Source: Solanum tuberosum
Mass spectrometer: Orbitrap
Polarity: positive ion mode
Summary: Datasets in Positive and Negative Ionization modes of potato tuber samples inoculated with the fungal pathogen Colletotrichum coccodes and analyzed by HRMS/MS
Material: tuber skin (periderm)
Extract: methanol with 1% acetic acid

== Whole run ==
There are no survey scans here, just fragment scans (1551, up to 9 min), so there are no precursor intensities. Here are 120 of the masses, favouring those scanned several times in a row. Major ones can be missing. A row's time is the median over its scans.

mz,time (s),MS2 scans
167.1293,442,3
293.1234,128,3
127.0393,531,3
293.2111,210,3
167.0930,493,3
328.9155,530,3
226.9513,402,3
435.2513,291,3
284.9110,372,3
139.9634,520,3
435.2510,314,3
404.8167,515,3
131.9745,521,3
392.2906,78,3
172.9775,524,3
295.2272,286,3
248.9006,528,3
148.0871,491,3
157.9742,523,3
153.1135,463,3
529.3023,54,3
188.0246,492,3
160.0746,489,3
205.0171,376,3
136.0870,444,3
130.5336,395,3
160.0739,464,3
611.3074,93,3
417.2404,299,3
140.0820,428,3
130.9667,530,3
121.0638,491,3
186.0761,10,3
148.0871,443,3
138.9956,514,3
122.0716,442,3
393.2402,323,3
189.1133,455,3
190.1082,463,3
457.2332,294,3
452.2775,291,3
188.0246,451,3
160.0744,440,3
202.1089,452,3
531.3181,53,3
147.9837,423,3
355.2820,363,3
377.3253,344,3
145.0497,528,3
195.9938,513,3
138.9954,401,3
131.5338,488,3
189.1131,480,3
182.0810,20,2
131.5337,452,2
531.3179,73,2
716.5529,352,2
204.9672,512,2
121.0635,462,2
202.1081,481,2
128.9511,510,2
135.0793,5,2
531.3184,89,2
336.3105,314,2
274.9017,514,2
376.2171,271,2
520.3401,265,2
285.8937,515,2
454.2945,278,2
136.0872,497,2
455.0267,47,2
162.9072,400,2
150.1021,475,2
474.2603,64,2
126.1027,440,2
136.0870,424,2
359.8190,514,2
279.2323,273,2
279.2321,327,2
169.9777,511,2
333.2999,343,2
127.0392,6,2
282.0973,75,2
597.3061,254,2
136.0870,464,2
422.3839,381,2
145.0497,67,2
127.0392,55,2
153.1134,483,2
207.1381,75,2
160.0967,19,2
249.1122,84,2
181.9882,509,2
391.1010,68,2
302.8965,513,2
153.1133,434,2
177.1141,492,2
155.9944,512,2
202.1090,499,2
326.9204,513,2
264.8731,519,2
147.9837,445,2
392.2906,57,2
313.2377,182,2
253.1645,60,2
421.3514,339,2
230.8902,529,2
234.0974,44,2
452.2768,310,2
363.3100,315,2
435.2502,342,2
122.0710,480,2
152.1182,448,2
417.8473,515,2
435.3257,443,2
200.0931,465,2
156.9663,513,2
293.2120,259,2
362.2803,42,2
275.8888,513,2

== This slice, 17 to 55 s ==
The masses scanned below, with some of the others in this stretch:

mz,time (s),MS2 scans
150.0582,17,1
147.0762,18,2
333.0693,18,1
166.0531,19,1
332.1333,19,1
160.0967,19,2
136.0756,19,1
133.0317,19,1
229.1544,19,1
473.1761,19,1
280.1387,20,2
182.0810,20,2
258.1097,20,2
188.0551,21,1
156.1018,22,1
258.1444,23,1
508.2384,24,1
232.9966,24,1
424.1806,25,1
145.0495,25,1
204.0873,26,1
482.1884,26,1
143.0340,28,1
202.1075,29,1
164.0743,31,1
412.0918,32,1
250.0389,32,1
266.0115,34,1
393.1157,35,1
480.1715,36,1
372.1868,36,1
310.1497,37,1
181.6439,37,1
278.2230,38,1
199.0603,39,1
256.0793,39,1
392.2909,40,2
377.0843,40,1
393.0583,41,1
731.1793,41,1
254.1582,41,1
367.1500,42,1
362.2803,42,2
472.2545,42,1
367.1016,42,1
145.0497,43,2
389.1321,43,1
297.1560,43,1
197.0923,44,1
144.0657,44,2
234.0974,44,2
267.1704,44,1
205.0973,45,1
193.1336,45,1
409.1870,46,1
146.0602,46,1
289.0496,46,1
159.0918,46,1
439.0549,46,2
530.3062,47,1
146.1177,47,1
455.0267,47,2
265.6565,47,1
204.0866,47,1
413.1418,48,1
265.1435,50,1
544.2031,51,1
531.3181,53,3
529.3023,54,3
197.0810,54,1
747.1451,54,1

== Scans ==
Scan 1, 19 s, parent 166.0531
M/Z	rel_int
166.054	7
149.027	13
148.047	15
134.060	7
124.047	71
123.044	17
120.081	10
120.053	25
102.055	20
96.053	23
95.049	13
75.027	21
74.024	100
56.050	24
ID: Precursor loses NH3 to 149.027. By mass alone: 102.055 C4H8NO2+, 74.024 C2H4NO2+, 56.050 C3H6N+.

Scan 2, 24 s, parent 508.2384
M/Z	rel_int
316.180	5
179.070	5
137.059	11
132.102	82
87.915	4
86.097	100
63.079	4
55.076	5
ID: Tentative formulas, best first: C22H38NO12+, score 0.56. Assuming C22H38NO12+: assigned product ions: 179.070 C10H11O3+, 137.059 C8H9O2+.

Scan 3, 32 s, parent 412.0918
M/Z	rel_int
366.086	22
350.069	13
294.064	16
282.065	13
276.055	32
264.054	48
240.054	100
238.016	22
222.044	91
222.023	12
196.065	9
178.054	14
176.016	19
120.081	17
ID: Precursor loses CH2O2 to 366.086. By mass alone: 120.081 C8H10N+. Tentative formulas, best first: C14H22NO11S+, score 0.32.

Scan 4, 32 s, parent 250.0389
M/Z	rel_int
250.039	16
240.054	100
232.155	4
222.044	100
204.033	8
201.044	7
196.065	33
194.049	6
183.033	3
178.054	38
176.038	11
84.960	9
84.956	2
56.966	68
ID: Reads as calcium adduct ion (CaC10H12NO4+). (p = 0.94)

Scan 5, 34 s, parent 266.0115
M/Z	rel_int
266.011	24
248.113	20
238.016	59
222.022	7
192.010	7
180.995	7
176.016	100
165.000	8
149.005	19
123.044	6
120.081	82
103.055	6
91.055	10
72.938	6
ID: Reads as iron adduct ion (FeC10H12NO4+). (p = 0.74)

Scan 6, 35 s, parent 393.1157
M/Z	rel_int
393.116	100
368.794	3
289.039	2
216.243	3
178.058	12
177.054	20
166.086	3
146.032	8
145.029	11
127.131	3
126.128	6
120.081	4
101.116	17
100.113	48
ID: Ion formula C14H26KO10+; adduct and structure open. Another ion of the same compound would help confirm this.

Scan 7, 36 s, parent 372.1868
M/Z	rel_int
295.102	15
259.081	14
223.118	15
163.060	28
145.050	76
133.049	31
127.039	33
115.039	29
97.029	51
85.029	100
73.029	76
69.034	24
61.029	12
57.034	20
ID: [M+NH4]+ of C14H26O10; a weak lead is CCCOC1OC(COC2OCC(O)C(O)C2O)C(O)C(O)C1O or something close to it. (p = 0.50).
Annotated peaks:
- 57.034 C3H5O+
- 61.029 C2H5O2+
- 69.034 C4H5O+
- 73.029 C3H5O2+
- 85.029 C4H5O2+
- 97.029 C5H5O2+
- 115.039 C5H7O3+
- 127.039 C6H7O3+
- 133.049 C5H9O4+
- 145.050 C6H9O4+
- 163.060 C6H11O5+
- 223.118 C9H19O6+
- 259.081 C11H15O7+
- 295.102 C11H19O9+
Structure candidates for C14H26O10 [M+NH4]+, most likely first:
- CCCOC1OC(COC2OCC(O)C(O)C2O)C(O)C(O)C1O (25%)
- CC(C)OC1OC(COC2OCC(O)C(O)C2O)C(O)C(O)C1O (4%)
- other (71%)

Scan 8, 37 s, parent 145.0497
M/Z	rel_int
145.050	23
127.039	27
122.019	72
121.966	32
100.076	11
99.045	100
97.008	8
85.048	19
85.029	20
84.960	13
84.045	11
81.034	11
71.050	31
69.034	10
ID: Tentative composition C6H9O4+. (p = 0.88).
Annotated peaks:
- 69.034 C4H5O+ (loss of C2H4O3)
- 71.050 C4H7O+ (loss of C2H2O3)
- 81.034 C5H5O+ (loss of CH2O2 + H2O)
- 85.029 C4H5O2+ (loss of C2H4O2)
- 99.045 C5H7O2+ (loss of CH2O2)
- 127.039 C6H7O3+ (loss of H2O)
- 145.050 C6H9O4+ (precursor)

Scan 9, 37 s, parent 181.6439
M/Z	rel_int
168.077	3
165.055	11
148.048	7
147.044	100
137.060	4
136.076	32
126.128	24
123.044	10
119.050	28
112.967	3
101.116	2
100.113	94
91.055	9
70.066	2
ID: Unassigned.

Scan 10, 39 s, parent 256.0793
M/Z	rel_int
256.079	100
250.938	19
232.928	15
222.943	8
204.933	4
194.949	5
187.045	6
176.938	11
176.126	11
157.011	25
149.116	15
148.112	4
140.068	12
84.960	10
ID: Ion C9H15NNaO6+, likely [M+Na]+ of C9H15NO6; structure open.

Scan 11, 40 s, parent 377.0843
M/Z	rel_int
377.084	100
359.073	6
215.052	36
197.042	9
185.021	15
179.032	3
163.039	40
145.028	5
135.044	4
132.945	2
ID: [M+Na]+, C16H18O9, O=C(C=Cc1ccc(O)c(O)c1)OC1CC(O)(C(=O)O)CC(O)C1O, Chlorogenic Acid [level 2].
Annotated peaks:
- 163.039 C9H7O3+ caffeoyl acylium
- 179.032 C7H8NaO4+
- 185.021 C9H6NaO3+
- 197.042 C7H10NaO5+
- 215.052 C7H12NaO6+
- 359.073 C16H16NaO8+ (loss of H2O)
- 377.084 C16H18NaO9+ (precursor)

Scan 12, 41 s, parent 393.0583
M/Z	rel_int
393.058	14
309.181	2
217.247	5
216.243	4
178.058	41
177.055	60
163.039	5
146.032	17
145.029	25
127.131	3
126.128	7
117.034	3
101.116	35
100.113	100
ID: Comes out with scan 11, and together they fit one molecule, C16H18O9, as [M+Na]+ there and [M+K]+ here. Without that clue: By mass alone: 126.128 C8H16N+, 100.113 C6H14N+. Tentative formulas, best first: C17H17N2O5S2+, score 0.10.

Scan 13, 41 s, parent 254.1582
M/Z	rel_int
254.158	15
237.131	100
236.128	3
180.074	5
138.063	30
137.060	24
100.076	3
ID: Ion formula C13H21N2O3+; adduct and structure open. The selected precursor is its M+1 isotope peak.

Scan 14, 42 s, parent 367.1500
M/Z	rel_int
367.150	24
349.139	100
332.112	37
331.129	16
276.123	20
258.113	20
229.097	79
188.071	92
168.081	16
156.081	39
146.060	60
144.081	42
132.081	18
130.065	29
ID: [M+H]+ of C17H22N2O7; probably 1-beta-D-Glucopyranosyl-L-tryptophan, NC(Cc1cn(C2OC(CO)C(O)C(O)C2O)c2ccccc12)C(=O)O or a near isomer. (p = 0.86).
Annotated peaks:
- 130.065 C9H8N+
- 132.081 C9H10N+
- 144.081 C10H10N+
- 146.060 C9H8NO+
- 156.081 C11H10N+
- 168.081 C12H10N+
- 188.071 C11H10NO2+
- 229.097 C13H13N2O2+
- 258.113 C15H16NO3+
- 276.123 C15H18NO4+ (loss of C2H5NO3)
- 331.129 C17H19N2O5+ (loss of 2 H2O)
- 332.112 C17H18NO6+ (loss of H2O + NH3)
- 349.139 C17H21N2O6+ (loss of H2O)
- 367.150 C17H23N2O7+ (precursor)

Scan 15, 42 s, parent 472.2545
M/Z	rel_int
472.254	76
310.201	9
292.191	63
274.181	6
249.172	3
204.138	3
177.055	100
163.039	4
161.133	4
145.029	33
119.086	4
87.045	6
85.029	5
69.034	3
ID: Precursor loses C6H12O6 to 292.191. Tentative formulas, best first: C23H38NO9+, score 0.54. Assuming C23H38NO9+: peaks explained: 310.201 C17H28NO4+, 292.191 C17H26NO3+, 274.181 C17H24NO2+, 177.055 C10H9O3+, 161.133 C12H17+, 145.029 C9H5O2+, 119.086 C9H11+, 87.045 C4H7O2+, 85.029 C4H5O2+.

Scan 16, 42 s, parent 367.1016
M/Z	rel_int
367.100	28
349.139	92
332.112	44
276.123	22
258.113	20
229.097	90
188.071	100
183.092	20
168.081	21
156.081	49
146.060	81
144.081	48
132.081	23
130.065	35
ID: Reads as calcium adduct ion (CaC15H23N2O4S+). (p = 0.69)

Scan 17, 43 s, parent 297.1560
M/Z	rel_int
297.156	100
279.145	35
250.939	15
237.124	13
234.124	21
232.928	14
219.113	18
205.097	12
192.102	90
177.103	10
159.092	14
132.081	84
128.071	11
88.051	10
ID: Tentative composition C13H21N4O4+. (p = 0.58).
Annotated peaks:
- 128.071 C6H10NO2+
- 132.081 C9H10N+
- 159.092 C10H11N2+
- 177.103 C10H13N2O+
- 192.102 C11H14NO2+
- 205.097 C11H13N2O2+ (loss of C2H8N2O2)
- 219.113 C12H15N2O2+ (loss of CH6N2O2)
- 234.124 C12H16N3O2+ (loss of CH5NO2)
- 237.124 C12H17N2O3+ (loss of CH4N2O)
- 279.145 C13H19N4O3+ (loss of H2O)
- 297.156 C13H21N4O4+ (precursor)
Structure candidates for C13H20N4O4 [M+H]+, most likely first:
- COC(=O)C(CCCNC(=N)N)n1c(C=O)ccc1CO (in silico) (15%)
- other (85%)

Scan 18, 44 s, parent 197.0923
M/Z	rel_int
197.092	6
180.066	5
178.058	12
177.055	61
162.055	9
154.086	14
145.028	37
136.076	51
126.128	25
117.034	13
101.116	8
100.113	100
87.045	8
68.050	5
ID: Ion formula C9H13N2O3+; adduct and structure open. This scan alone may not settle the call. Some main peaks are unassigned, so the spectrum may be mixed.

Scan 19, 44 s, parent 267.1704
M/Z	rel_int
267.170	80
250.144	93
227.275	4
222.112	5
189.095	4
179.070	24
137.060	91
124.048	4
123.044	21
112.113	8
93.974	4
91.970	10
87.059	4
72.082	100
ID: [M+H]+ of C14H22N2O3, probably COc1cc(CCC(=O)NCCCCN)ccc1O. (p = 0.76).
Annotated peaks:
- 72.082 C4H10N+ from *CCCCN
- 112.113 C7H14N+
- 123.044 C7H7O2+ from *c1ccc(O)c(OC)c1
- 137.060 C8H9O2+ from *Cc1ccc(O)c(OC)c1
- 179.070 C10H11O3+ from *C(=O)CCc1ccc(O)c(OC)c1
- 222.112 C12H16NO3+ (loss of C2H7N)
- 250.144 C14H20NO3+ (loss of NH3)
- 267.170 C14H23N2O3+ (precursor)
Structure candidates for C14H22N2O3 [M+H]+, most likely first:
- COc1cc(CCC(=O)NCCCCN)ccc1O (76%)
- other (24%)

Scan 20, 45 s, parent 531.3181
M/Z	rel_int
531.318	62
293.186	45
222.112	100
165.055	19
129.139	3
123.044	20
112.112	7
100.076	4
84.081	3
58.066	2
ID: [M+H]+ of C28H42N4O6, probably Kukoamine A, O=C(CCc1ccc(O)c(O)c1)NCCCNCCCCNCCCNC(=O)CCc1ccc(O)c(O)c1. (p = 0.82).
Annotated peaks:
- 112.112 C7H14N+
- 123.044 C7H7O2+ from *Cc1ccc(O)c(O)c1
- 165.055 C9H9O3+ from *C(=O)CCc1ccc(O)c(O)c1
- 222.112 C12H16NO3+ from *CCCNC(=O)CCc1ccc(O)c(O)c1
- 293.186 C16H25N2O3+ from *CCCCNCCCNC(=O)CCc1ccc(O)c(O)c1
- 531.318 C28H43N4O6+ (precursor)
Structure candidates for C28H42N4O6 [M+H]+, most likely first:
- Kukoamine A, O=C(CCc1ccc(O)c(O)c1)NCCCNCCCCNCCCNC(=O)CCc1ccc(O)c(O)c1 (82%)
- Kukoamine B, NCCCN(CCCCNCCCNC(=O)CCc1ccc(O)c(O)c1)C(=O)CCc1ccc(O)c(O)c1 (14%)
- other (4%)

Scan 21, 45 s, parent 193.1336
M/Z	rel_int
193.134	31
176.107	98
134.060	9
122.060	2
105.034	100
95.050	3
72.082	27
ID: Tentatively Aminobutyl benzamide, NCCCCNC(=O)c1ccccc1 (C11H16N2O, [M+H]+). (p = 0.68). Class: Benzene and substituted derivatives.
Annotated peaks:
- 72.082 C4H10N+
- 105.034 C7H5O+ (loss of C4H12N2)
- 134.060 C8H8NO+ (loss of C3H9N)
- 176.107 C11H14NO+ (loss of NH3)
- 193.134 C11H17N2O+ (precursor)
Structure candidates for C11H16N2O [M+H]+, most likely first:
- Aminobutyl benzamide, NCCCCNC(=O)c1ccccc1 (68%)
- other (32%)

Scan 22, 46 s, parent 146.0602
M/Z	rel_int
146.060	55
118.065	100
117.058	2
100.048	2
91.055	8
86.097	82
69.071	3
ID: Ion formula C9H8NO+; adduct and structure open. This scan alone may not settle the call. (p = 0.97).
Annotated peaks:
- 91.055 C7H7+ (loss of C2HNO)
- 118.065 C8H8N+ (loss of CO)
- 146.060 C9H8NO+ (precursor)

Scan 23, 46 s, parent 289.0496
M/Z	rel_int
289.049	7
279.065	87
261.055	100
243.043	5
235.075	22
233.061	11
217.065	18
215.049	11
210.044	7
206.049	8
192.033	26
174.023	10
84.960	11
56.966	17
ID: Precursor loses CO to 261.055, C2H2O3 to 215.049.

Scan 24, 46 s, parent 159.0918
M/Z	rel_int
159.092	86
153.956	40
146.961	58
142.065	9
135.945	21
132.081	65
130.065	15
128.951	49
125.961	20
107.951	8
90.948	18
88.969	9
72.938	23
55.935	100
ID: Likely inorganic or metal-containing ion. (p = 0.80)

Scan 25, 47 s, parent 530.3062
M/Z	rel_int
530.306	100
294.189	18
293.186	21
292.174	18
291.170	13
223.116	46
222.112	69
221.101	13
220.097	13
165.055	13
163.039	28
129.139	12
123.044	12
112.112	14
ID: Ion C28H41N4O6+, likely [M+H]+ of C28H40N4O6; structure open. The selected precursor is its M+1 isotope peak. (p = 0.89)

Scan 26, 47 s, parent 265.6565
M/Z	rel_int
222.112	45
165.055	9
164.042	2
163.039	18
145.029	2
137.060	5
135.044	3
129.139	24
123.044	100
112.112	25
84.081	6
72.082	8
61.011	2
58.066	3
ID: No confident match or formula.

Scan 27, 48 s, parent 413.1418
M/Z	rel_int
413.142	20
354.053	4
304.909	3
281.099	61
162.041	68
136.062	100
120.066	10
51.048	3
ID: [M+H]+ of C15H20N6O8, probably N6-Threonylcarbamoyladenosine, CC(O)C(NC(=O)Nc1ncnc2c1ncn2C1OC(CO)C(O)C1O)C(=O)O. (p = 0.76). Class: Purine nucleosides.
Annotated peaks:
- 120.066 C4H10NO3+ from *NC(C(=O)O)C(C)O
- 413.142 C15H21N6O8+ (precursor)
Structure candidates for C15H20N6O8 [M+H]+, most likely first:
- N6-Threonylcarbamoyladenosine, CC(O)C(NC(=O)Nc1ncnc2c1ncn2C1OC(CO)C(O)C1O)C(=O)O (76%)
- other (24%)

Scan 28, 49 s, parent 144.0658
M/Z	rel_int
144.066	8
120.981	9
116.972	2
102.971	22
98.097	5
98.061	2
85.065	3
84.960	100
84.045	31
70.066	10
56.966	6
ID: Tentative composition C6H10NO3+. Another ion of the same compound would help confirm this. Some main peaks are unassigned, so the spectrum may be mixed.

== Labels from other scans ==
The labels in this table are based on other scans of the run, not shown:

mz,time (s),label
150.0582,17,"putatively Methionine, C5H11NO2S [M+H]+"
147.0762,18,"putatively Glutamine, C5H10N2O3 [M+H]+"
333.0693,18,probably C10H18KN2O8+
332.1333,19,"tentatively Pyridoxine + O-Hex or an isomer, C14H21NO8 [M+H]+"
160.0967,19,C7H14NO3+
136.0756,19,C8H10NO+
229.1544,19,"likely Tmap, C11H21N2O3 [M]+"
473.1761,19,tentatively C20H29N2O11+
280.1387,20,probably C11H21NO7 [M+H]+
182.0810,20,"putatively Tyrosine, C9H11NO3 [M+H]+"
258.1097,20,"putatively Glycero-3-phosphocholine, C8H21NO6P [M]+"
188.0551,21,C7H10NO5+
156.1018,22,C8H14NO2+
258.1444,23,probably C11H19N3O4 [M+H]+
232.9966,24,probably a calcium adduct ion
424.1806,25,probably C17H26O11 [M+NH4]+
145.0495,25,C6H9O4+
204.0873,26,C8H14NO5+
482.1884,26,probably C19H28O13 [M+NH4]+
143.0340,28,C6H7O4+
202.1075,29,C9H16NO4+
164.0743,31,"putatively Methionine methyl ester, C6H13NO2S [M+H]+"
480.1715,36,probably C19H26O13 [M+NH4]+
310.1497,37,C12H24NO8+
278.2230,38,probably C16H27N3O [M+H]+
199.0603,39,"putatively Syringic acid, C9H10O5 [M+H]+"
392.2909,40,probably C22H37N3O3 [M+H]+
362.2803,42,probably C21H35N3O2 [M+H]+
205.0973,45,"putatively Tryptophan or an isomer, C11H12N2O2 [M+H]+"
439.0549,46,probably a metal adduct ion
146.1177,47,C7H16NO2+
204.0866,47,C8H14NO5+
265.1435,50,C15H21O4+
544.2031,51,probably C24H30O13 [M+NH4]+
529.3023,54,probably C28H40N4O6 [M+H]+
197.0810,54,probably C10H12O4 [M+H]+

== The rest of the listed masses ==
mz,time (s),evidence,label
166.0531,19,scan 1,not assigned
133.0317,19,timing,probably [M+H-NH3]+ of the molecule that gives 150.0582 (putatively Methionine)
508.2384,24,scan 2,not assigned
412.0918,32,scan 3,not assigned
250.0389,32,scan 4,probably a calcium adduct ion
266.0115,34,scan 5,probably an iron adduct ion
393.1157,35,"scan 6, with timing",probably [M+K]+ of the molecule that gives 372.1868 (tentatively CCCOC1OC(COC2OCC(O)C(O)C2O)C(O)C(O)C1O or an isomer)
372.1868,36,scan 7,"tentatively CCCOC1OC(COC2OCC(O)C(O)C2O)C(O)C(O)C1O or an isomer, C14H26O10 [M+NH4]+"
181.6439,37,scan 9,not assigned
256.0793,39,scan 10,probably C9H15NO6 [M+Na]+
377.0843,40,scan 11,"putatively Chlorogenic Acid, C16H18O9 [M+Na]+"
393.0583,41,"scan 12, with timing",probably [M+K]+ of the molecule that gives 377.0843 (putatively Chlorogenic Acid)
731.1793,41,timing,probably [2M+Na]+ of the molecule that gives 377.0843 (putatively Chlorogenic Acid)
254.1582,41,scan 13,perhaps an isotope peak of C13H21N2O3+
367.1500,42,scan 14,"likely 1-beta-D-Glucopyranosyl-L-tryptophan or an isomer, C17H22N2O7 [M+H]+"
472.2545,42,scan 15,not assigned
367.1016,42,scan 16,probably a calcium adduct ion
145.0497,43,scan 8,tentatively C6H9O4+
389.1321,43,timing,probably [M+Na]+ of the molecule that gives 367.1500 (likely 1-beta-D-Glucopyranosyl-L-tryptophan or an isomer)
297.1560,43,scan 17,tentatively C13H21N4O4+
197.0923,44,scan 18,probably C9H13N2O3+ (the spectrum may be mixed)
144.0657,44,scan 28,tentatively C6H10NO3+ (the spectrum may be mixed)
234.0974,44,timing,probably [M+H]+ of the molecule that gives 256.0793 (C9H15NO6)
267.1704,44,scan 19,"likely COc1cc(CCC(=O)NCCCCN)ccc1O, C14H22N2O3 [M+H]+"
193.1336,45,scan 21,"tentatively Aminobutyl benzamide, C11H16N2O [M+H]+"
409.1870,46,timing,probably [2M+H]+ of the molecule that gives 205.0973 (putatively Tryptophan or an isomer)
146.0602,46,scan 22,probably C9H8NO+
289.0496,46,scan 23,not assigned
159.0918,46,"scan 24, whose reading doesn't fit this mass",not assigned
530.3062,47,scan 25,perhaps an isotope peak of C28H41N4O6+
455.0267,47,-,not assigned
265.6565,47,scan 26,not assigned
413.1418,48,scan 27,"likely N6-Threonylcarbamoyladenosine, C15H20N6O8 [M+H]+"
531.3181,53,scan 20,"likely Kukoamine A, C28H42N4O6 [M+H]+"
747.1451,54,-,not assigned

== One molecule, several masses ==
- At 17 s, 2 masses probably come from one molecule, putatively Methionine (C5H11NO2S): 150.0582 [M+H]+ and 133.0317 [M+H-NH3]+.
- At 36 s, 2 masses probably come from one molecule, tentatively CCCOC1OC(COC2OCC(O)C(O)C2O)C(O)C(O)C1O or an isomer (C14H26O10): 372.1868 [M+NH4]+ and 393.1157 [M+K]+.
- At 39 s, 2 masses probably come from one molecule, C9H15NO6: 256.0793 [M+Na]+ and 234.0974 [M+H]+.
- At 40 s, 3 masses probably come from one molecule, putatively Chlorogenic Acid (C16H18O9): 377.0843 [M+Na]+, 393.0583 [M+K]+ and 731.1793 [2M+Na]+.
- At 42 s, 2 masses probably come from one molecule, likely 1-beta-D-Glucopyranosyl-L-tryptophan or an isomer (C17H22N2O7): 367.1500 [M+H]+ and 389.1321 [M+Na]+.
- At 45 s, 2 masses probably come from one molecule, putatively Tryptophan or an isomer (C11H12N2O2): 205.0973 [M+H]+ and 409.1870 [2M+H]+.